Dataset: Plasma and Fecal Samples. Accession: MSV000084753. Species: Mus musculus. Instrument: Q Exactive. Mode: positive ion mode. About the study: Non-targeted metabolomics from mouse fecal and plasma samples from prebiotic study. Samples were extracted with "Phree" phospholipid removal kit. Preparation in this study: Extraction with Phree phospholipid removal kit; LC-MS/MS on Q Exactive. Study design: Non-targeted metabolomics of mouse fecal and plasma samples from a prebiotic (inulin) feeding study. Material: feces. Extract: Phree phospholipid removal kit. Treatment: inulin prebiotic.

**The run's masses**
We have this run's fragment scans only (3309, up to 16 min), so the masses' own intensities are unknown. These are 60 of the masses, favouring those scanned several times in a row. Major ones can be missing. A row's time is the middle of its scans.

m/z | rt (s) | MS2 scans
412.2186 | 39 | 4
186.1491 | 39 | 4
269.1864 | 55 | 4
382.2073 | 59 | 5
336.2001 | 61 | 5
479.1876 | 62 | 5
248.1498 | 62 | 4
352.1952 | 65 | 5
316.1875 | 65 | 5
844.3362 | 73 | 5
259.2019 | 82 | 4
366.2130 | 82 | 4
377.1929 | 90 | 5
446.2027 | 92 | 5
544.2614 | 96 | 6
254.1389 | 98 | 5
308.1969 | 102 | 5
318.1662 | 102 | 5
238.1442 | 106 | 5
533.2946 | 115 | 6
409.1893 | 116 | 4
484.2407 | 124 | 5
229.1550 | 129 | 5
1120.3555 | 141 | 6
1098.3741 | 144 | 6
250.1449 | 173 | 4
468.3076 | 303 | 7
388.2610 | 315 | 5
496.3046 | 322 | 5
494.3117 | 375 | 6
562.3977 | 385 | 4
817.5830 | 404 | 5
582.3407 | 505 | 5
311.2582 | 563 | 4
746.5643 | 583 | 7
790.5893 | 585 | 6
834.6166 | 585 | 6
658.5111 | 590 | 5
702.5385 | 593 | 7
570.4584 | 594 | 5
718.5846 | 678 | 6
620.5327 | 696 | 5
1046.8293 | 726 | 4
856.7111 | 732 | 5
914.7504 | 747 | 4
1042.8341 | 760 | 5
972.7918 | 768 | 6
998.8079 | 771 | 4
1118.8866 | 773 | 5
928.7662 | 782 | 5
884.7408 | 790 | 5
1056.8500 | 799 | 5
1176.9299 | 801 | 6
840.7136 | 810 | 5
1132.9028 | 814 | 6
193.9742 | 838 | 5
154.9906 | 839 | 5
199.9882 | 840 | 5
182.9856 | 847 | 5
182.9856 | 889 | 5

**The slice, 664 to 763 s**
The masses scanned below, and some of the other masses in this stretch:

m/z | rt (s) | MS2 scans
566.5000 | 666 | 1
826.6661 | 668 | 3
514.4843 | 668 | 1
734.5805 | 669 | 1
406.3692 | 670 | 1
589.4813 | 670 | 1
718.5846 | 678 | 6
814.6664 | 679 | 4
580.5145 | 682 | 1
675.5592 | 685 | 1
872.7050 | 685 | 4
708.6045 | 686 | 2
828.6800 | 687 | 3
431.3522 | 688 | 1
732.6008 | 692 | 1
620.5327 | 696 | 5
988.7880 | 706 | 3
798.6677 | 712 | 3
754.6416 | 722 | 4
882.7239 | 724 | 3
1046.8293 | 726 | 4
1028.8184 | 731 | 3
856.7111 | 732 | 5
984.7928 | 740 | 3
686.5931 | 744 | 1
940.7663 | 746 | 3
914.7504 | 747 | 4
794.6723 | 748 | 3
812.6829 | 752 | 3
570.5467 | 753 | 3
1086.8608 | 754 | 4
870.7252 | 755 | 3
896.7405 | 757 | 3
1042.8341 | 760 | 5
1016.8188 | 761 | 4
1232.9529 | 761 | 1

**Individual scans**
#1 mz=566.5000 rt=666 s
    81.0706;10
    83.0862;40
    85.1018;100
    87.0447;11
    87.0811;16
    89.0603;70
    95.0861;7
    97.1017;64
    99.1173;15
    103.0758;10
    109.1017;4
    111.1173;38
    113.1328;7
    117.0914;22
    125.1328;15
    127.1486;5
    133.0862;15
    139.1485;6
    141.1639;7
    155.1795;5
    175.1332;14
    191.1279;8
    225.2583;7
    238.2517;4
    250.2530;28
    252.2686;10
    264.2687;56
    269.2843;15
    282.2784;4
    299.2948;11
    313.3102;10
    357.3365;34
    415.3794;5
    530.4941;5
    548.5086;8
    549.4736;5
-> Ion formula C31H68NO7+; adduct and structure open. Estimated probability 0.98. Class: Organooxygen compounds.
Assigned peaks: 81.0706 C6H9+; 83.0862 C6H11+; 85.1018 C6H13+; 87.0447 C4H7O2+; 87.0811 C5H11O+; 95.0861 C7H11+; 97.1017 C7H13+; 99.1173 C7H15+; 103.0758 C5H11O2+; 109.1017 C8H13+; 111.1173 C8H15+; 113.1328 C8H17+; 117.0914 C6H13O2+; 125.1328 C9H17+; 127.1486 C9H19+; 139.1485 C10H19+; 141.1639 C10H21+; 155.1795 C11H23+; 175.1332 C9H19O3+; 191.1279 C9H19O4+; 225.2583 C16H33+; 250.2530 C17H32N+; 252.2686 C17H34N+; 264.2687 C18H34N+; 269.2843 C18H37O+; 299.2948 C19H39O2+; 549.4736 C31H65O7+

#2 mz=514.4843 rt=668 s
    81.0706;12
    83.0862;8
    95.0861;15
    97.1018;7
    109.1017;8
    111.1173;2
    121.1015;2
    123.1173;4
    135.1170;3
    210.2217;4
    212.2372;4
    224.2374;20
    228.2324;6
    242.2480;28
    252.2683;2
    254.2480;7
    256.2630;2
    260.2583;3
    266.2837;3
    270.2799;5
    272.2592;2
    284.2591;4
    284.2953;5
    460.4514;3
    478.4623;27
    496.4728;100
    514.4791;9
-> Tentatively the lipid Cer 31:0;O3 (C31H63NO4, [M+H]+). Estimated probability 0.64.
Assigned peaks: 81.0706 C6H9+; 83.0862 C6H11+; 95.0861 C7H11+; 97.1018 C7H13+; 109.1017 C8H13+; 212.2372 C14H30N+; 224.2374 C15H30N+; 228.2324 C14H30NO+; 242.2480 C15H32NO+; 254.2480 C16H32NO+; 270.2799 C17H36NO+; 284.2591 C17H34NO2+; 284.2953 C18H38NO+; 478.4623 C31H60NO2+; 496.4728 C31H62NO3+; 514.4791 precursor

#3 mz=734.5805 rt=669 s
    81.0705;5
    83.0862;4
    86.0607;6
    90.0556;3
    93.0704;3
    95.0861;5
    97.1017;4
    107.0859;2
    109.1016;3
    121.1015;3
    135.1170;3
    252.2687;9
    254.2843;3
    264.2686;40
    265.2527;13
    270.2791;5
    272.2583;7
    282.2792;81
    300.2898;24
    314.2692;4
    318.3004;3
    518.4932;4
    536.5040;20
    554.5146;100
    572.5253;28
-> Likely formula C40H79NO10 ([M+H]+, ion C40H80NO10+). Estimated probability 0.99. Class: Sphingolipids.
Assigned peaks: 81.0705 C6H9+; 83.0862 C6H11+; 86.0607 C4H8NO+; 95.0861 C7H11+; 252.2687 C17H34N+; 264.2686 C18H34N+; 265.2527 C18H33O+; 270.2791 C17H36NO+; 272.2583 C16H34NO2+; 282.2792 C18H36NO+; 300.2898 C18H38NO2+; 536.5040 C34H66NO3+; 554.5146 C34H68NO4+; 572.5253 C34H70NO5+

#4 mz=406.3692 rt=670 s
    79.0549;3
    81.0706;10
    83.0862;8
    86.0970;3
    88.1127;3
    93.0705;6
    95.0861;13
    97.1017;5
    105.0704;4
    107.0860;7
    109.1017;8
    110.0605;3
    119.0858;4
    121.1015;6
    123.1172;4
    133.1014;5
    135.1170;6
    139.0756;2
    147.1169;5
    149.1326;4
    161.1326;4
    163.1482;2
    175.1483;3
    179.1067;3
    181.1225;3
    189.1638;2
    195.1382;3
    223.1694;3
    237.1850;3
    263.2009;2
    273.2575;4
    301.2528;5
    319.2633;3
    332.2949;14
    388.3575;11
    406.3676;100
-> Tentative composition C26H48NO2+. Estimated probability 0.78.
Ranked candidates: CC(C)CCCC(C)C1CCC2C3CCC(=NO)C(C)(CCCO)C3CCC12C as [M+H]+: 0.21; CC(CCC(C)(C)O)C1CCC2C3CC=C4CC(O)CCC4(C)C3CCC12C as [M+NH4]+: 0.10; other: 0.69
Assigned peaks: 79.0549 C6H7+; 81.0706 C6H9+; 83.0862 C6H11+; 86.0970 C5H12N+; 88.1127 C5H14N+; 93.0705 C7H9+; 95.0861 C7H11+; 97.1017 C7H13+; 105.0704 C8H9+; 107.0860 C8H11+; 109.1017 C8H13+; 110.0605 C6H8NO+; 119.0858 C9H11+; 121.1015 C9H13+; 123.1172 C9H15+; 133.1014 C10H13+; 135.1170 C10H15+; 139.0756 C8H11O2+; 147.1169 C11H15+; 149.1326 C11H17+; 161.1326 C12H17+; 163.1482 C12H19+; 175.1483 C13H19+; 179.1067 C11H15O2+; 181.1225 C11H17O2+; 189.1638 C14H21+; 195.1382 C12H19O2+; 223.1694 C14H23O2+; 237.1850 C15H25O2+; 263.2009 C17H27O2+; 273.2575 C20H33+; 319.2633 C21H35O2+; 332.2949 C22H38NO+; 388.3575 C26H46NO+; 406.3676 precursor

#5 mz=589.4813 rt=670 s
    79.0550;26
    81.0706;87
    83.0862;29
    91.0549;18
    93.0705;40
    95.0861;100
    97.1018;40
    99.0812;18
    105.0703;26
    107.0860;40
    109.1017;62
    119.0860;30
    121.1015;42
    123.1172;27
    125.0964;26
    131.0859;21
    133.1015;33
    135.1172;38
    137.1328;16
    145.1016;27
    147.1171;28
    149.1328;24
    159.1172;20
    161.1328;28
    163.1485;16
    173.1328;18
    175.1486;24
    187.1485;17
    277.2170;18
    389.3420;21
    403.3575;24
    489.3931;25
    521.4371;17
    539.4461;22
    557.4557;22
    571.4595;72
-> Neutral losses: CH4O to 557.4557. Small ions: 173.1328 C13H17+, 163.1485 C12H19+, 161.1328 C12H17+, 159.1172 C12H15+, 149.1328 C11H17+, 147.1171 C11H15+, 145.1016 C11H13+, 137.1328 C10H17+, 135.1172 C10H15+, 133.1015 C10H13+, 131.0859 C10H11+, 125.0964 C8H13O+, 123.1172 C9H15+, 121.1015 C9H13+, 119.0860 C9H11+, 109.1017 C8H13+, 107.0860 C8H11+, 105.0703 C8H9+, 99.0812 C6H11O+, 97.1018 C7H13+, 95.0861 C7H11+, 93.0705 C7H9+, 91.0549 C7H7+, 83.0862 C6H11+, 81.0706 C6H9+, 79.0550 C6H7+. No formula scored well. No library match.

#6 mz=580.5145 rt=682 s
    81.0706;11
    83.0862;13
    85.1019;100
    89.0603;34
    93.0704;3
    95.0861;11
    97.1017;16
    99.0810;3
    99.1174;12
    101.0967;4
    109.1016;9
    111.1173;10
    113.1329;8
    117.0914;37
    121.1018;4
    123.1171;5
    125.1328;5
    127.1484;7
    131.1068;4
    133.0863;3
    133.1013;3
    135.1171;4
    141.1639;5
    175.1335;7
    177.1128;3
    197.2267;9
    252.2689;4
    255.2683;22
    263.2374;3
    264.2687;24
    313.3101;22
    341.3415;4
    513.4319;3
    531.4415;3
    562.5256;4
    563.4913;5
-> Ion formula C32H70NO7+; adduct and structure open. Estimated probability 0.93. Class: Organooxygen compounds.
Assigned peaks: 81.0706 C6H9+; 83.0862 C6H11+; 85.1019 C6H13+; 95.0861 C7H11+; 97.1017 C7H13+; 99.1174 C7H15+; 101.0967 C6H13O+; 109.1016 C8H13+; 111.1173 C8H15+; 113.1329 C8H17+; 117.0914 C6H13O2+; 121.1018 C9H13+; 123.1171 C9H15+; 125.1328 C9H17+; 127.1484 C9H19+; 131.1068 C7H15O2+; 135.1171 C10H15+; 141.1639 C10H21+; 175.1335 C9H19O3+; 197.2267 C14H29+; 252.2689 C17H34N+; 255.2683 C17H35O+; 264.2687 C18H34N+; 313.3101 C20H41O2+; 563.4913 C32H67O7+

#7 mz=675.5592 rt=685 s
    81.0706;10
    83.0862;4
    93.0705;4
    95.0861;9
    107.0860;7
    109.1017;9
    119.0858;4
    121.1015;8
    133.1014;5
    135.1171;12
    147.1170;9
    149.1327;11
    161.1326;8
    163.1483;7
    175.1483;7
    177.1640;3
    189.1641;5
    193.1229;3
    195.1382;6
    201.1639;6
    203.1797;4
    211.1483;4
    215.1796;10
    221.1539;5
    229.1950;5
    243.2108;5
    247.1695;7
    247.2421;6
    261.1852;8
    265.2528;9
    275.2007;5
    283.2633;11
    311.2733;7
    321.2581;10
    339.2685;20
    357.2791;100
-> Ion formula C42H75O6+; adduct and structure open. Estimated probability 0.90. Class: Steroids and steroid derivatives.
Assigned peaks: 81.0706 C6H9+; 83.0862 C6H11+; 93.0705 C7H9+; 95.0861 C7H11+; 107.0860 C8H11+; 109.1017 C8H13+; 121.1015 C9H13+; 133.1014 C10H13+; 135.1171 C10H15+; 147.1170 C11H15+; 149.1327 C11H17+; 161.1326 C12H17+; 163.1483 C12H19+; 175.1483 C13H19+; 189.1641 C14H21+; 195.1382 C12H19O2+; 201.1639 C15H21+; 215.1796 C16H23+; 221.1539 C14H21O2+; 229.1950 C17H25+; 243.2108 C18H27+; 247.1695 C16H23O2+; 247.2421 C18H31+; 261.1852 C17H25O2+; 265.2528 C18H33O+; 275.2007 C18H27O2+; 283.2633 C18H35O2+; 311.2733 C23H35+; 321.2581 C24H33+; 339.2685 C24H35O+; 357.2791 C24H37O2+

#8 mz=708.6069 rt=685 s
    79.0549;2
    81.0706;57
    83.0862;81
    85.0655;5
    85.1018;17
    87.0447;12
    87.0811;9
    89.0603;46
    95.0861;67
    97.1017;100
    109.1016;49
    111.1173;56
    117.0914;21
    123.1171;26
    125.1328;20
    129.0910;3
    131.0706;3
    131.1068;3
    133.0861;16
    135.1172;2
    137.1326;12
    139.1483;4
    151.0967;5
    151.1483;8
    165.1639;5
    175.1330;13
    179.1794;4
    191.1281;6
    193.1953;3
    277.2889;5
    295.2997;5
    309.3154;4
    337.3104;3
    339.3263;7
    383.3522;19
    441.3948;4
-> Small ions: 151.1483 C11H19+, 137.1326 C10H17+, 133.0861 C6H13O3+, 125.1328 C9H17+, 123.1171 C9H15+, 117.0914 C6H13O2+, 111.1173 C8H15+, 109.1016 C8H13+, 97.1017 C7H13+, 95.0861 C7H11+, 89.0603 C4H9O2+, 87.0811 C5H11O+, 87.0447 C4H7O2+, 85.1018 C6H13+, 83.0862 C6H11+, 81.0706 C6H9+. No formula scored well. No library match.

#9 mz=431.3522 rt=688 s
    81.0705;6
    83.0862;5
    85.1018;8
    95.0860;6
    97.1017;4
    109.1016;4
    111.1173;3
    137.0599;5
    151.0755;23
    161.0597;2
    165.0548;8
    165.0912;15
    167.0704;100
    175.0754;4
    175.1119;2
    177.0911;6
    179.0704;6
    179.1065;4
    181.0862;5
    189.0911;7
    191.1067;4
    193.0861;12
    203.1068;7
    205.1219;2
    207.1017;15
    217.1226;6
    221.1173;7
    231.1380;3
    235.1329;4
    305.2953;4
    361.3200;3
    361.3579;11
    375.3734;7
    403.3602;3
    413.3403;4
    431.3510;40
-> Ion formula C28H47O3+; adduct and structure open. Estimated probability 0.99.
Assigned peaks: 81.0705 C6H9+; 83.0862 C6H11+; 85.1018 C6H13+; 95.0860 C7H11+; 97.1017 C7H13+; 109.1016 C8H13+; 137.0599 C8H9O2+; 151.0755 C9H11O2+; 165.0548 C9H9O3+; 165.0912 C10H13O2+; 167.0704 C9H11O3+; 177.0911 C11H13O2+; 179.0704 C10H11O3+; 179.1065 C11H15O2+; 181.0862 C10H13O3+; 189.0911 C12H13O2+; 193.0861 C11H13O3+; 203.1068 C13H15O2+; 207.1017 C12H15O3+; 217.1226 C14H17O2+; 221.1173 C13H17O3+; 235.1329 C14H19O3+; 431.3510 precursor

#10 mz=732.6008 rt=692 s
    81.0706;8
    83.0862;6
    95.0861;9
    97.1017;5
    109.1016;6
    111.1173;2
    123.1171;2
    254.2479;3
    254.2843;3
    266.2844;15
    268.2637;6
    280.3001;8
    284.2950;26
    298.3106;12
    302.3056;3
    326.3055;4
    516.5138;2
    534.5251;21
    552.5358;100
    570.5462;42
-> Likely formula C41H81NO9 ([M+H]+, ion C41H82NO9+). Estimated probability 0.97.
Assigned peaks: 81.0706 C6H9+; 83.0862 C6H11+; 95.0861 C7H11+; 97.1017 C7H13+; 109.1016 C8H13+; 266.2844 C18H36N+; 268.2637 C17H34NO+; 280.3001 C19H38N+; 284.2950 C18H38NO+; 298.3106 C19H40NO+; 534.5251 C35H68NO2+; 552.5358 C35H70NO3+; 570.5462 C35H72NO4+

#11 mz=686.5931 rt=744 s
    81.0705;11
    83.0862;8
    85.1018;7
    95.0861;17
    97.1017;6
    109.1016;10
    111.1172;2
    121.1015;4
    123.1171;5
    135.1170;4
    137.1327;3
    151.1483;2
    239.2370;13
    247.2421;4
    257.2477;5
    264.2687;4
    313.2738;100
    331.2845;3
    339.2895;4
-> Tentative composition C40H80NO7+. Estimated probability 0.85.
Assigned peaks: 81.0705 C6H9+; 83.0862 C6H11+; 85.1018 C6H13+; 95.0861 C7H11+; 97.1017 C7H13+; 109.1016 C8H13+; 123.1171 C9H15+; 239.2370 C16H31O+; 257.2477 C16H33O2+; 264.2687 C18H34N+; 313.2738 C19H37O3+; 339.2895 C21H39O3+

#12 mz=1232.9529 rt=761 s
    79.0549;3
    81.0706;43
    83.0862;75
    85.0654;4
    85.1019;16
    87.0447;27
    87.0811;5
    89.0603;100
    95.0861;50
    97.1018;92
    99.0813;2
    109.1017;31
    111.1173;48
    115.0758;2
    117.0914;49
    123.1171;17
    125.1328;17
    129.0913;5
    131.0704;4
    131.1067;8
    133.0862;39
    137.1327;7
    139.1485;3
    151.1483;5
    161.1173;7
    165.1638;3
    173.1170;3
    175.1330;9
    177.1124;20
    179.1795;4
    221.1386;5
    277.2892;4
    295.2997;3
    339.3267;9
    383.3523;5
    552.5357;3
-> Small ions: 151.1483 C11H19+, 137.1327 C10H17+, 133.0862 C6H13O3+, 129.0913 C7H13O2+, 125.1328 C9H17+, 123.1171 C9H15+, 117.0914 C6H13O2+, 111.1173 C8H15+, 109.1017 C8H13+, 97.1018 C7H13+, 95.0861 C7H11+, 89.0603 C4H9O2+, 87.0447 C4H7O2+, 85.1019 C6H13+, 83.0862 C6H11+, 81.0706 C6H9+. No formula scored well. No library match.

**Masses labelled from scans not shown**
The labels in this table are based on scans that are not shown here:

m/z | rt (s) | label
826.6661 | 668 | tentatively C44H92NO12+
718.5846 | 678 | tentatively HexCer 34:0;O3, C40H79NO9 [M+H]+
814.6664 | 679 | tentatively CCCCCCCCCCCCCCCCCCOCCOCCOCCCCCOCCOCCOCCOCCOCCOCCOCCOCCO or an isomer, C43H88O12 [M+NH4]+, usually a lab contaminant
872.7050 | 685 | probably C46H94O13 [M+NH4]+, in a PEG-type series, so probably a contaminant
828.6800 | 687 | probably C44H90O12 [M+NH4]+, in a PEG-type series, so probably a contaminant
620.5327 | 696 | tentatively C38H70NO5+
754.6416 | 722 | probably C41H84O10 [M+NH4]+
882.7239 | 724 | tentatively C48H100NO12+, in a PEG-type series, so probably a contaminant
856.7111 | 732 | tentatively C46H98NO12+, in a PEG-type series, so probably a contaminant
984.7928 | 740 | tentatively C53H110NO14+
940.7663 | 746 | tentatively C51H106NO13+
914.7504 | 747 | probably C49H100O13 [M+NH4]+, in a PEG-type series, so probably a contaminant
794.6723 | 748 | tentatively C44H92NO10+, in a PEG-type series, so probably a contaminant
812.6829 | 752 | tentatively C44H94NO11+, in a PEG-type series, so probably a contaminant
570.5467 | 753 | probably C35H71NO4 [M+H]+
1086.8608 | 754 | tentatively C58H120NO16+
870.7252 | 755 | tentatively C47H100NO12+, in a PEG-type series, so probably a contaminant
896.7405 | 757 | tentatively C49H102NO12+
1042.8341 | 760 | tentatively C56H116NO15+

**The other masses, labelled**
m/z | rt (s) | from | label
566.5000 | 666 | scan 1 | C31H68NO7+
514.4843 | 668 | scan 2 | tentatively Cer 31:0;O3, C31H63NO4 [M+H]+
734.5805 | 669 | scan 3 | probably C40H79NO10 [M+H]+
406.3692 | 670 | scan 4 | tentatively C26H48NO2+
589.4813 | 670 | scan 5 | no label
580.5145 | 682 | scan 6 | C32H70NO7+
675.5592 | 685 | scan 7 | C42H75O6+
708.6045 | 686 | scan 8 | no label
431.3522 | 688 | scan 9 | C28H47O3+
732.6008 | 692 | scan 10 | probably C41H81NO9 [M+H]+
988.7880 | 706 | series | probably an ethoxylated polymer, in a series with steps of C2H4O
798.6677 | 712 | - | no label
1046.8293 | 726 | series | probably an ethoxylated polymer, in a series with steps of C2H4O
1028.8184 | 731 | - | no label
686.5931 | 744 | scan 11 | tentatively C40H80NO7+
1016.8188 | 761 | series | probably an ethoxylated polymer, in a series with steps of C2H4O
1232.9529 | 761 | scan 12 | no label